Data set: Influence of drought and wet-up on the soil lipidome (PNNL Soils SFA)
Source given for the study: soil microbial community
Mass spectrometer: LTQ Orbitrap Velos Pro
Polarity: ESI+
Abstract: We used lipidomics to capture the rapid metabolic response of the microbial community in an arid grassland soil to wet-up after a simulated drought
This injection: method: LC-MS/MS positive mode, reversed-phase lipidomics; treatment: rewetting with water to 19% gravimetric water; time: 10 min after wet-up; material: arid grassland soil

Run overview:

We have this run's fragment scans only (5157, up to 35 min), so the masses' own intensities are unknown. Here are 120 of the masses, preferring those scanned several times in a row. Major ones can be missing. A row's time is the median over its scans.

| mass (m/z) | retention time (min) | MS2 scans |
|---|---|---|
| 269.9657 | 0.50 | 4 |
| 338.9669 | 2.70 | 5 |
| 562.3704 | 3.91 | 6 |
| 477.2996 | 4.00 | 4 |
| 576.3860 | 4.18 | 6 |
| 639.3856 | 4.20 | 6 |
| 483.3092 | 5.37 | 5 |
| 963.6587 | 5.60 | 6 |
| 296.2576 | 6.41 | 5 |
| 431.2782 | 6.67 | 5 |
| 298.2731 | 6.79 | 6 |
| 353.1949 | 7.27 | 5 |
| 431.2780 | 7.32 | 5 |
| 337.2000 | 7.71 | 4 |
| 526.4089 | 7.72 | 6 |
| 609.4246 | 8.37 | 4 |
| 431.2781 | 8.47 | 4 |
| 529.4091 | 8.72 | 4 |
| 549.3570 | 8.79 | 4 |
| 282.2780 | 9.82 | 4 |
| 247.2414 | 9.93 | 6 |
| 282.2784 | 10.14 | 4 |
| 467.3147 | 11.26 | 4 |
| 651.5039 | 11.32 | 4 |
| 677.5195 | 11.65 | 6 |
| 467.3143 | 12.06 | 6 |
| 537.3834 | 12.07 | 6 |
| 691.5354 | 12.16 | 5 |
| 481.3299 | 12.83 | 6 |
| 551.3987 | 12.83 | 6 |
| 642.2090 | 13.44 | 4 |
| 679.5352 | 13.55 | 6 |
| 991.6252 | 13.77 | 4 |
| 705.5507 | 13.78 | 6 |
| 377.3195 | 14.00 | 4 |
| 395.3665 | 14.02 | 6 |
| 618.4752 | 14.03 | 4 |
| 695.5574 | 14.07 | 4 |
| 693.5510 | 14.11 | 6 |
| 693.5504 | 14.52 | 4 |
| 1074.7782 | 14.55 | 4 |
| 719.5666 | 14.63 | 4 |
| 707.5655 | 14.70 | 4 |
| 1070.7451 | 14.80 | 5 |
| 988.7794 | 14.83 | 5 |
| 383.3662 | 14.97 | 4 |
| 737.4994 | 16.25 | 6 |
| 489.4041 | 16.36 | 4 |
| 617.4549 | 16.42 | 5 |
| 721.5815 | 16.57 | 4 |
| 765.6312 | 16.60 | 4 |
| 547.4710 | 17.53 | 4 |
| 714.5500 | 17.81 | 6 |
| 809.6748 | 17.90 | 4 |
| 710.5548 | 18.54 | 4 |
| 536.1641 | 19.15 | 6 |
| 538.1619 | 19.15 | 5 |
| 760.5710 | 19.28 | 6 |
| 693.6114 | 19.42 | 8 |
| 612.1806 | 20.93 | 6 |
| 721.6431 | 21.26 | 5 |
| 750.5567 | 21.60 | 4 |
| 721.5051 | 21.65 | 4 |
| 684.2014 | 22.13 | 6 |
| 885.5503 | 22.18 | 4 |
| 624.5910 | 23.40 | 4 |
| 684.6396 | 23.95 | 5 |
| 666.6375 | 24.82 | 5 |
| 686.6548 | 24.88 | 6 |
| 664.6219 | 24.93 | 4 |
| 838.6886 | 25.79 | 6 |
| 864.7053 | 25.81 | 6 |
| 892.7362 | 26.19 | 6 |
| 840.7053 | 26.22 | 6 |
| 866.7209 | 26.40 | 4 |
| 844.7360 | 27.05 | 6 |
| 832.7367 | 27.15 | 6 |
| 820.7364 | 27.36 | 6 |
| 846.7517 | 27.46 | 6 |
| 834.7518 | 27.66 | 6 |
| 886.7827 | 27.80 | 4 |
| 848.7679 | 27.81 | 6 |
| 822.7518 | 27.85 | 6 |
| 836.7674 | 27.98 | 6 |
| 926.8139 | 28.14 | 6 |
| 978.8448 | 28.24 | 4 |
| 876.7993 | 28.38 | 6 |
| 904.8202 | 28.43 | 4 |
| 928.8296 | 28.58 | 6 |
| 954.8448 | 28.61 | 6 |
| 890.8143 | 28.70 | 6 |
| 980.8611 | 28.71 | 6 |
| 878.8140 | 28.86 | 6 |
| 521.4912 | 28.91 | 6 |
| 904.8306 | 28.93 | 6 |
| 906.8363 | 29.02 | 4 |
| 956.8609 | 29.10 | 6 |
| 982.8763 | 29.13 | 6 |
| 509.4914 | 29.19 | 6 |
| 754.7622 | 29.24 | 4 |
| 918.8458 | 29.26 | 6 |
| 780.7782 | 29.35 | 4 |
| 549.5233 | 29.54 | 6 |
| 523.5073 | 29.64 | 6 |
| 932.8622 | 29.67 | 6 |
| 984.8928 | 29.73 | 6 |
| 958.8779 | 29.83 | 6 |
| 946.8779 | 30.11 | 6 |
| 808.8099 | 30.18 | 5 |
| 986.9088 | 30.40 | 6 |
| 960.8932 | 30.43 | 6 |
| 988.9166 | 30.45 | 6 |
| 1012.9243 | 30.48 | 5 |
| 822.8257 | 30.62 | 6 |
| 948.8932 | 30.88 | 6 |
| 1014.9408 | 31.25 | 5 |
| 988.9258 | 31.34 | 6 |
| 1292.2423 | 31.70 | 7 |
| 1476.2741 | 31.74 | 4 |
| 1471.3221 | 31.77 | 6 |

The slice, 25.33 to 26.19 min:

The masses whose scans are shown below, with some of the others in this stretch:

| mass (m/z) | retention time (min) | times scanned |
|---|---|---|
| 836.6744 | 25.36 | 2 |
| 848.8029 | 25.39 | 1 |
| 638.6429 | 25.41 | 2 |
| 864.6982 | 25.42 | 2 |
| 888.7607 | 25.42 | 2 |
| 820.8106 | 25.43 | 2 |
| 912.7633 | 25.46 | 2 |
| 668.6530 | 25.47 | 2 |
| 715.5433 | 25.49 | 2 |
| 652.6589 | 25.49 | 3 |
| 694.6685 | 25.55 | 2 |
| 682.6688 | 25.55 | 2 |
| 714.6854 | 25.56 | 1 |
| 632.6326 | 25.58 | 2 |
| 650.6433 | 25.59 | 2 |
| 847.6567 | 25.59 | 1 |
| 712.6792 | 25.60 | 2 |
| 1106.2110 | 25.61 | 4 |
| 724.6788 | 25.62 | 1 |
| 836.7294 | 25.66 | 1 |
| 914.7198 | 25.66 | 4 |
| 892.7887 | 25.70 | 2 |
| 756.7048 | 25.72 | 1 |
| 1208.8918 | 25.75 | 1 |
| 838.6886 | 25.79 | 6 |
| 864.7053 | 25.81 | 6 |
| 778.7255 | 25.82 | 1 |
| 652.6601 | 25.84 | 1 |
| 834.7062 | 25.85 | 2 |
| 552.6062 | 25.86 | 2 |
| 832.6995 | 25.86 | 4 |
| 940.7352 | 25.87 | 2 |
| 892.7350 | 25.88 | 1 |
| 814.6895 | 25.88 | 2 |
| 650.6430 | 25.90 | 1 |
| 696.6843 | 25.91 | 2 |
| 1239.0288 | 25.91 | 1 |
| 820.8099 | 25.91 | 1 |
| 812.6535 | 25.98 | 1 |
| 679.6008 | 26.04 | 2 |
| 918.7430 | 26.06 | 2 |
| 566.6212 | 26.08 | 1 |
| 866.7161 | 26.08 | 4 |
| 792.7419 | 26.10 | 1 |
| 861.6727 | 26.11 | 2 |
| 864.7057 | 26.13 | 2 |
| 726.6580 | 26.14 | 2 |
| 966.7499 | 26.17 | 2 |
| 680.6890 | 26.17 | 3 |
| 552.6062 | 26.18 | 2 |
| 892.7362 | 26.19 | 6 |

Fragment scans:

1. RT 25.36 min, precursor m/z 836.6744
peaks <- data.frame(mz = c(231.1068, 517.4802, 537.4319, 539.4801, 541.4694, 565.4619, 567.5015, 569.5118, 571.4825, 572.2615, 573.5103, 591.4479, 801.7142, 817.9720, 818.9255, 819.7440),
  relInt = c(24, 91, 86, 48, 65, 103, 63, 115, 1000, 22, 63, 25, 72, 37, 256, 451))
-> Ion formula C53H90NO6+; adduct and structure open. This scan alone may not settle the call.

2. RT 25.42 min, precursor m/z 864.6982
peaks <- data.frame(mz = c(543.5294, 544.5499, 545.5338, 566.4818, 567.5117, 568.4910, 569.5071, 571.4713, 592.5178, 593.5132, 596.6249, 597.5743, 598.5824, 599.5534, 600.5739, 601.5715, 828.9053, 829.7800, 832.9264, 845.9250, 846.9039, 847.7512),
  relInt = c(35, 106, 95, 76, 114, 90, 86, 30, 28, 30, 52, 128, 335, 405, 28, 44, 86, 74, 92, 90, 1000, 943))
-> Best ion formula, uncertain: C55H92NO6+. What was isolated is the M+2 isotope of that ion.

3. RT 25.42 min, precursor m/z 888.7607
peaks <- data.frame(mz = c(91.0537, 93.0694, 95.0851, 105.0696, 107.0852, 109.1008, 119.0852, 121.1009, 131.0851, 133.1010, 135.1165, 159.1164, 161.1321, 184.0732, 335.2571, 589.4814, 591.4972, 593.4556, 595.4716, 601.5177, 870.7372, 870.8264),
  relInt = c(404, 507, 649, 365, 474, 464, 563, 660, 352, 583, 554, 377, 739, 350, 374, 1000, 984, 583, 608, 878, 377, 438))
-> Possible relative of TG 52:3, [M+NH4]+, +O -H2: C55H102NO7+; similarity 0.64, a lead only. Low-mass fragments fit 161.1321 C12H17+, 159.1164 C12H15+, 135.1165 C10H15+, 133.1010 C10H13+, 131.0851 C10H11+, 121.1009 C9H13+, 119.0852 C9H11+, 109.1008 C8H13+, 107.0852 C8H11+, 105.0696 C8H9+, 95.0851 C7H11+, 93.0694 C7H9+, 91.0537 C7H7+.

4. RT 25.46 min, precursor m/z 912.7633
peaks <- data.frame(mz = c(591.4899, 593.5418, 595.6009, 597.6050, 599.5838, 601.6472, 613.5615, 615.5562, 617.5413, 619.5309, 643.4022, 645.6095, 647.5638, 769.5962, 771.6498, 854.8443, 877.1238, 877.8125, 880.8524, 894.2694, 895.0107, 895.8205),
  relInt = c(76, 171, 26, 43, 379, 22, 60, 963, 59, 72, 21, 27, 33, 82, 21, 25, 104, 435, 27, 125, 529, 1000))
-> Ion formula C57H102NO7+; adduct and structure open. This scan alone may not settle the call.

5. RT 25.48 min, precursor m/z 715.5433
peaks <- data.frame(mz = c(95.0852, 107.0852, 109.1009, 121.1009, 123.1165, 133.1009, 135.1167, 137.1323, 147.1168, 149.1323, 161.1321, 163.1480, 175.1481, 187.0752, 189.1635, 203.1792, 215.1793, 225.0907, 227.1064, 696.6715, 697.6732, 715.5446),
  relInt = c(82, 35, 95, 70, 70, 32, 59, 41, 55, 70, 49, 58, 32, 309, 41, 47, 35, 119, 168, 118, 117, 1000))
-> Best ion formula, uncertain: C51H71O2+.
Peaks:
- 95.0852 C7H11+
- 107.0852 C8H11+
- 109.1009 C8H13+
- 121.1009 C9H13+
- 123.1165 C9H15+
- 133.1009 C10H13+
- 135.1167 C10H15+
- 137.1323 C10H17+
- 147.1168 C11H15+
- 149.1323 C11H17+
- 161.1321 C12H17+
- 163.1480 C12H19+
- 175.1481 C13H19+
- 187.0752 C12H11O2+
- 189.1635 C14H21+
- 203.1792 C15H23+
- 215.1793 C16H23+
- 225.0907 C15H13O2+
- 227.1064 C15H15O2+
- 715.5446 C51H71O2+ precursor

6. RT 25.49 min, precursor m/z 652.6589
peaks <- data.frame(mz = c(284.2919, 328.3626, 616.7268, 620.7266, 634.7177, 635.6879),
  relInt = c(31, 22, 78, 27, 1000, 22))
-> Best ion formula, uncertain: C42H86NO3+. Some main peaks are unassigned, so the spectrum may be mixed.

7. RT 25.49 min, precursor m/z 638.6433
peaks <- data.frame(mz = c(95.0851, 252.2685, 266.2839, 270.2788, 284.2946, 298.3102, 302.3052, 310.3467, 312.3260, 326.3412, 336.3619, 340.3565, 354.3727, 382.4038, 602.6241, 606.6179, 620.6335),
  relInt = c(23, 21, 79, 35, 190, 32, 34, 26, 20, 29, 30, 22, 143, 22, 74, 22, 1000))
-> Likely the lipid Cer 41:0;O2 (C41H83NO3, [M+H]+).
Peaks:
- 266.2839 C18H36N+
- 284.2946 C18H38NO+
- 354.3727 C23H48NO+
- 602.6241 C41H80NO+ (loss of 2 H2O)
- 620.6335 C41H82NO2+ (loss of H2O)

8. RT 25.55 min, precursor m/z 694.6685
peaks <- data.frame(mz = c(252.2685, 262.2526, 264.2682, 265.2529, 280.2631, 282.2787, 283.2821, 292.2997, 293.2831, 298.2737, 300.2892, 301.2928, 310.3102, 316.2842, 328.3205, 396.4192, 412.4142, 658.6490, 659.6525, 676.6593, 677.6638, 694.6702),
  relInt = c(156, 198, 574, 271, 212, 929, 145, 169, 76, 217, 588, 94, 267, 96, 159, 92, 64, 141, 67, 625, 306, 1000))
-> Ion formula C44H88NO4+; adduct and structure open.
Peaks:
- 252.2685 C17H34N+
- 262.2526 C18H32N+
- 264.2682 C18H34N+
- 265.2529 C18H33O+
- 280.2631 C18H34NO+
- 282.2787 C18H36NO+
- 292.2997 C20H38N+
- 293.2831 C20H37O+
- 298.2737 C18H36NO2+
- 300.2892 C18H38NO2+
- 310.3102 C20H40NO+
- 316.2842 C18H38NO3+
- 328.3205 C20H42NO2+
- 396.4192 C26H54NO+
- 412.4142 C26H54NO2+
- 658.6490 C44H84NO2+ (loss of 2 H2O)
- 676.6593 C44H86NO3+ (loss of H2O)
- 694.6702 C44H88NO4+ precursor

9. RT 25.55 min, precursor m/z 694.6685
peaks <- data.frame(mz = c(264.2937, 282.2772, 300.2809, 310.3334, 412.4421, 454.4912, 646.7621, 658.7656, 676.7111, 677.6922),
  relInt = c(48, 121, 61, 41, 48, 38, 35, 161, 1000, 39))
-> Ion formula C44H88NO4+; adduct and structure open. This scan alone may not settle the call. Some main peaks are unassigned, so the spectrum may be mixed.

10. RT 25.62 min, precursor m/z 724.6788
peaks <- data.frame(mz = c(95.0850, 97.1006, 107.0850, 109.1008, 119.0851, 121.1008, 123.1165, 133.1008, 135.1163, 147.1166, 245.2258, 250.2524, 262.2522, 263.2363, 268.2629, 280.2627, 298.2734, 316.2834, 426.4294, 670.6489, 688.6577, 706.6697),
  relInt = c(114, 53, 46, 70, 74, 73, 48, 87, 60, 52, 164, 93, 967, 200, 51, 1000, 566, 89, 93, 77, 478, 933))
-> Likely the lipid Cer 45:1;O4 (C45H89NO5, [M+H]+).
Peaks:
- 95.0850 C7H11+
- 97.1006 C7H13+
- 107.0850 C8H11+
- 109.1008 C8H13+
- 119.0851 C9H11+
- 121.1008 C9H13+
- 123.1165 C9H15+
- 133.1008 C10H13+
- 135.1163 C10H15+
- 147.1166 C11H15+
- 245.2258 C18H29+
- 250.2524 C17H32N+
- 262.2522 C18H32N+
- 263.2363 C18H31O+
- 268.2629 C17H34NO+
- 280.2627 C18H34NO+
- 298.2734 C18H36NO2+
- 316.2834 C18H38NO3+
- 426.4294 C27H56NO2+
- 670.6489 C45H84NO2+ (loss of 3 H2O)
- 688.6577 C45H86NO3+ (loss of 2 H2O)
- 706.6697 C45H88NO4+ (loss of H2O)

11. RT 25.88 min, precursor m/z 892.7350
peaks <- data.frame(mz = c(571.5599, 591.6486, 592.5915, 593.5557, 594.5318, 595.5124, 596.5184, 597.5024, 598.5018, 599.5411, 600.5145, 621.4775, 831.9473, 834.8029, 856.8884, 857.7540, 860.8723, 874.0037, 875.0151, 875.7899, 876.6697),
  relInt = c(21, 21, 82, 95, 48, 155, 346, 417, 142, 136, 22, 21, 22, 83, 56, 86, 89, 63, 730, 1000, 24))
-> Best ion formula, uncertain: C57H98NO6+. Some main peaks are unassigned, so the spectrum may be mixed.

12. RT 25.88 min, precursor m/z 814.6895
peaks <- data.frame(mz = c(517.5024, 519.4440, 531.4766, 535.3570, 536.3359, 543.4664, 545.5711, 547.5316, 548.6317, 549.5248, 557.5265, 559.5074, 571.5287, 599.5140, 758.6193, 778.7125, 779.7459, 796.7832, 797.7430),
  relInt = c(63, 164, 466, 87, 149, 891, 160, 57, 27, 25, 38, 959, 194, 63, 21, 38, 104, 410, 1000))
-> Best ion formula, uncertain: C51H92NO6+.

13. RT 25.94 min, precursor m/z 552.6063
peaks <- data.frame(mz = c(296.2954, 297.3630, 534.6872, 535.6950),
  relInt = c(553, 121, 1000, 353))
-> Best ion formula, uncertain: C37H78NO+.

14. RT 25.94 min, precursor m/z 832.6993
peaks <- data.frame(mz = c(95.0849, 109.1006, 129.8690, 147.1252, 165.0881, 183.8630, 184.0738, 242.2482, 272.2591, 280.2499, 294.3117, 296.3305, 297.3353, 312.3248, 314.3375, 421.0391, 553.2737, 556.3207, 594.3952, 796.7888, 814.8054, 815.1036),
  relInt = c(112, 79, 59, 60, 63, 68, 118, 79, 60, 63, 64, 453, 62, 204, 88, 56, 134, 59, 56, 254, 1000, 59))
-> Low-mass fragments fit 109.1006 C8H13+, 95.0849 C7H11+.

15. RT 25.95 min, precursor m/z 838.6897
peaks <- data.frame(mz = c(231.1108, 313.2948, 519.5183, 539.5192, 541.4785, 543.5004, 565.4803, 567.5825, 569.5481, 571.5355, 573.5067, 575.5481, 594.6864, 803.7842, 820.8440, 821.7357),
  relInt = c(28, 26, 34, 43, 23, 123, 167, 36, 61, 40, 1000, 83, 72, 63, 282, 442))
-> Best ion formula, uncertain: C53H92NO6+.
Peaks:
- 539.5192 C38H67O+
- 543.5004 C36H65NO2+•
- 565.4803 C35H65O5+
- 569.5481 C36H73O4+
- 573.5067 C34H69O6+

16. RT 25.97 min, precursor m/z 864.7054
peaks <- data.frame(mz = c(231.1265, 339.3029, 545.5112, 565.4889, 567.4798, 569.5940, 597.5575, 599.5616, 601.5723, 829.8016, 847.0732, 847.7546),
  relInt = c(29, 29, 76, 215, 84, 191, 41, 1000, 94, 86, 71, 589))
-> Best ion formula, uncertain: C55H94NO6+.
Peaks:
- 545.5112 C33H69O5+
- 597.5575 C41H73O2+

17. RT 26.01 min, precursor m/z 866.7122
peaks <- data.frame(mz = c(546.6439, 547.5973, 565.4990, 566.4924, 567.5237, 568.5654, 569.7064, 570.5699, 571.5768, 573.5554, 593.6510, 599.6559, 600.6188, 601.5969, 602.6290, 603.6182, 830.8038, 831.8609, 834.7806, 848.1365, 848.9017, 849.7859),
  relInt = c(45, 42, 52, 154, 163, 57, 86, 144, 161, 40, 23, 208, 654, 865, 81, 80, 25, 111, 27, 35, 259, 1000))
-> Best ion formula, uncertain: C55H94NO6+. What was isolated is the M+2 isotope of that ion.

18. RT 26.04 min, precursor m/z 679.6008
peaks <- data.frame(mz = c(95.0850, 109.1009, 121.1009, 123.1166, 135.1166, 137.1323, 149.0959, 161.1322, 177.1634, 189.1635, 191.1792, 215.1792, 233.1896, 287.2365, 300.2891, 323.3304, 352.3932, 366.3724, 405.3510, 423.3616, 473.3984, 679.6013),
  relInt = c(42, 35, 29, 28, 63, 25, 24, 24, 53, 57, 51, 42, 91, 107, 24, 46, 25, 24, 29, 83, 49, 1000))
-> [M+H]+ of C46H78O3; a weak lead is CCCCCCCCCCCCCCCC(=O)OC1CCC2(C)C(CCC3(C)C2C(=O)C=C2C4C(C)C(C)CCC4(C)CCC23C)C1(C)C or something close to it.
Peaks:
- 95.0850 C7H11+
- 109.1009 C8H13+
- 121.1009 C9H13+
- 123.1166 C9H15+
- 135.1166 C10H15+
- 137.1323 C10H17+
- 149.0959 C10H13O+
- 161.1322 C12H17+
- 177.1634 C13H21+
- 189.1635 C14H21+
- 191.1792 C14H23+
- 215.1792 C16H23+
- 233.1896 C16H25O+
- 287.2365 C20H31O+
- 323.3304 C22H43O+
- 405.3510 C30H45+
- 423.3616 C30H47O+
- 473.3984 C31H53O3+
- 679.6013 C46H79O3+ precursor

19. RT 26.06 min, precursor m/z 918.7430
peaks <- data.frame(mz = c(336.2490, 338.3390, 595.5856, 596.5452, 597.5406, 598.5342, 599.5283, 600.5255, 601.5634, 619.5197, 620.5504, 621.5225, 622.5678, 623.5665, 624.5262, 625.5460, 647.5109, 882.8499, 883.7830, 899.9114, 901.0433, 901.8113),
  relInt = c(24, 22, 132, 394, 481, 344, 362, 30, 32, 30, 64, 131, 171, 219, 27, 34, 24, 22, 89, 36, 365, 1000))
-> Best ion formula, uncertain: C59H98NO6+. What was isolated is the M+2 isotope of that ion.

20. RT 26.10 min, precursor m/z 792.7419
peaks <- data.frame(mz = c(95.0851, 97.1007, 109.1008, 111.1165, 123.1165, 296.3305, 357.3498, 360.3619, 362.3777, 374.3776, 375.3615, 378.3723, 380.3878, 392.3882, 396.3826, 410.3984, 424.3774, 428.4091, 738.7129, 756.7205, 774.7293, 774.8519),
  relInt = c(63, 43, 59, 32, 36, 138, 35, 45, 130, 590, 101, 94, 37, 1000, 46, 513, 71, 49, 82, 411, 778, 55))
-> Tentatively the lipid Cer 50:2;O4 (C50H97NO5, [M+H]+).
Peaks:
- 95.0851 C7H11+
- 97.1007 C7H13+
- 109.1008 C8H13+
- 296.3305 C20H42N+
- 360.3619 C25H46N+
- 362.3777 C25H48N+
- 374.3776 C26H48N+
- 375.3615 C26H47O+
- 378.3723 C25H48NO+
- 392.3882 C26H50NO+
- 396.3826 C25H50NO2+
- 410.3984 C26H52NO2+
- 424.3774 C26H50NO3+
- 428.4091 C26H54NO3+
- 738.7129 C50H92NO2+ (loss of 3 H2O)
- 756.7205 C50H94NO3+ (loss of 2 H2O)
- 774.7293 C50H96NO4+ (loss of H2O)

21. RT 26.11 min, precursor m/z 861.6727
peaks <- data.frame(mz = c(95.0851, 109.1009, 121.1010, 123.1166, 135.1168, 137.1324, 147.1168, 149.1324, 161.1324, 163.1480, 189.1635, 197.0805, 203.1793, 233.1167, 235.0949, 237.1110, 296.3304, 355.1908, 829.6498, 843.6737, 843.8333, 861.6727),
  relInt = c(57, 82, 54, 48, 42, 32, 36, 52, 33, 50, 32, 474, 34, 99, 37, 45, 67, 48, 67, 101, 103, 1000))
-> Losses from the precursor: CH4O to 829.6498. Low-mass fragments fit 163.1480 C12H19+, 161.1324 C12H17+, 149.1324 C11H17+, 147.1168 C11H15+, 137.1324 C10H17+, 135.1168 C10H15+, 123.1166 C9H15+, 121.1010 C9H13+, 109.1009 C8H13+, 95.0851 C7H11+.

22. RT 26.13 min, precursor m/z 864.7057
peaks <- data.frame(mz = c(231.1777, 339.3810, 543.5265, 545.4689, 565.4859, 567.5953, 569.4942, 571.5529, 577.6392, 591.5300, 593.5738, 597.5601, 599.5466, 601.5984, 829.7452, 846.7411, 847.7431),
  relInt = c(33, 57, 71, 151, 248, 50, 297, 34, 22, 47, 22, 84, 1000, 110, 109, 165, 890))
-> Best ion formula, uncertain: C55H94NO6+.
Peaks:
- 545.4689 C39H61O+
- 565.4859 C38H63NO2+•
- 597.5601 C41H73O2+

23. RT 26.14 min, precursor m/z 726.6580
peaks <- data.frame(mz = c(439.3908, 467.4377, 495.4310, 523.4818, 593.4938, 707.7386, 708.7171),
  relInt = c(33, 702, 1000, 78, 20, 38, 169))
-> Best ion formula, uncertain: C44H88NO6+.

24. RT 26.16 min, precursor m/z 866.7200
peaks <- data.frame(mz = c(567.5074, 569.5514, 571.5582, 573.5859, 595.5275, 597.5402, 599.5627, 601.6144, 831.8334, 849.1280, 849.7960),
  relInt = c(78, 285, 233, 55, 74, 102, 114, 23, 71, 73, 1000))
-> Best ion formula, uncertain: C55H96NO6+. This scan alone may not settle the call. Some main peaks are unassigned, so the spectrum may be mixed.

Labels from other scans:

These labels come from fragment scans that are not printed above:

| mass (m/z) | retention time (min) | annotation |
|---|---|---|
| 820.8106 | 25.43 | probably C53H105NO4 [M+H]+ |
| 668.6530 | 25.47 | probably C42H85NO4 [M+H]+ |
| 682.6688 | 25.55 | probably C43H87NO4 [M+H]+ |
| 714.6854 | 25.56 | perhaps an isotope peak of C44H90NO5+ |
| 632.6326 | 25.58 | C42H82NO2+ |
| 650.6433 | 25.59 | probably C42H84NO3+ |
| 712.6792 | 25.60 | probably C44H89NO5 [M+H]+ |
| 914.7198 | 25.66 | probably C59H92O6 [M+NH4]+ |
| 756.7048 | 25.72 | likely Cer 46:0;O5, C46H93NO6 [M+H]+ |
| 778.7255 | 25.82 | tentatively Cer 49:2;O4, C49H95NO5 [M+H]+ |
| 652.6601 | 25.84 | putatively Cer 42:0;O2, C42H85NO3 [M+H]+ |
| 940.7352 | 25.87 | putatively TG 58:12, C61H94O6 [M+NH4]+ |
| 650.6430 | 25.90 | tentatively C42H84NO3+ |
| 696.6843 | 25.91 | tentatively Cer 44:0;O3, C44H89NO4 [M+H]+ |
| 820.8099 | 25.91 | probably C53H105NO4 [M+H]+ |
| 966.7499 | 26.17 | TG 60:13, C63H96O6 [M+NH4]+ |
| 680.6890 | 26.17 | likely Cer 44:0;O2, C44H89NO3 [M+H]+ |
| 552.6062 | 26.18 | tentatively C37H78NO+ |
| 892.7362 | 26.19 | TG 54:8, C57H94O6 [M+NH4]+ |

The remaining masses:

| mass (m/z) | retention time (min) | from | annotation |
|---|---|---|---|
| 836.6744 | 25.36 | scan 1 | probably C53H90NO6+ |
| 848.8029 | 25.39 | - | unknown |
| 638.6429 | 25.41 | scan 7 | likely Cer 41:0;O2, C41H83NO3 [M+H]+ |
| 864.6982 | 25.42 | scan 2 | perhaps an isotope peak of C55H92NO6+ |
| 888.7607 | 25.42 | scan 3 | unknown |
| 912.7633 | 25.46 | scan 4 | probably C57H102NO7+ |
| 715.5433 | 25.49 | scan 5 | tentatively C51H71O2+ |
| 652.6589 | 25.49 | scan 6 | tentatively C42H86NO3+ (the spectrum may be mixed) |
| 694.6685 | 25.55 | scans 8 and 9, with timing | probably [M+H-H2O]+ of the molecule that gives 712.6792 (C44H89NO5) |
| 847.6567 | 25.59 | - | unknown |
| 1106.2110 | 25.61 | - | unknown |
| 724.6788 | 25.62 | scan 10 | likely Cer 45:1;O4, C45H89NO5 [M+H]+ |
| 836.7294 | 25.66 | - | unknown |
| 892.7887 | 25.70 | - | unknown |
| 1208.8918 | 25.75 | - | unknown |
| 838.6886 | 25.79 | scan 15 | tentatively C53H92NO6+ |
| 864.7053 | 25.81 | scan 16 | tentatively C55H94NO6+ |
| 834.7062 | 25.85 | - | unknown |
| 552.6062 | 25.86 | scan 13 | tentatively C37H78NO+ |
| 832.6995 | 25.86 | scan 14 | unknown |
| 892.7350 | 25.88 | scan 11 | tentatively C57H98NO6+ (the spectrum may be mixed) |
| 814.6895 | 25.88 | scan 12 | tentatively C51H92NO6+ |
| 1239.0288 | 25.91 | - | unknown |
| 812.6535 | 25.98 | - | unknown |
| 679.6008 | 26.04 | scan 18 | tentatively CCCCCCCCCCCCCCCC(=O)OC1CCC2(C)C(CCC3(C)C2C(=O)C=C2C4C(C)C(C)CCC4(C)CCC23C)C1(C)C or an isomer, C46H78O3 [M+H]+ |
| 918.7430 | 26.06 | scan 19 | perhaps an isotope peak of C59H98NO6+ |
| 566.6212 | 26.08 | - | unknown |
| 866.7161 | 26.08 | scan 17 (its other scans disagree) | perhaps an isotope peak of C55H94NO6+ |
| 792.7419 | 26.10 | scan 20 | tentatively Cer 50:2;O4, C50H97NO5 [M+H]+ |
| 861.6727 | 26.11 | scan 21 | unknown |
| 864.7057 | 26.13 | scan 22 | tentatively C55H94NO6+ |
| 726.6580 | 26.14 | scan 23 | tentatively C44H88NO6+ |

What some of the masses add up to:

- At 25.60 min, 2 masses probably come from one molecule, C44H89NO5: 712.6792 [M+H]+ and 694.6685 [M+H-H2O]+.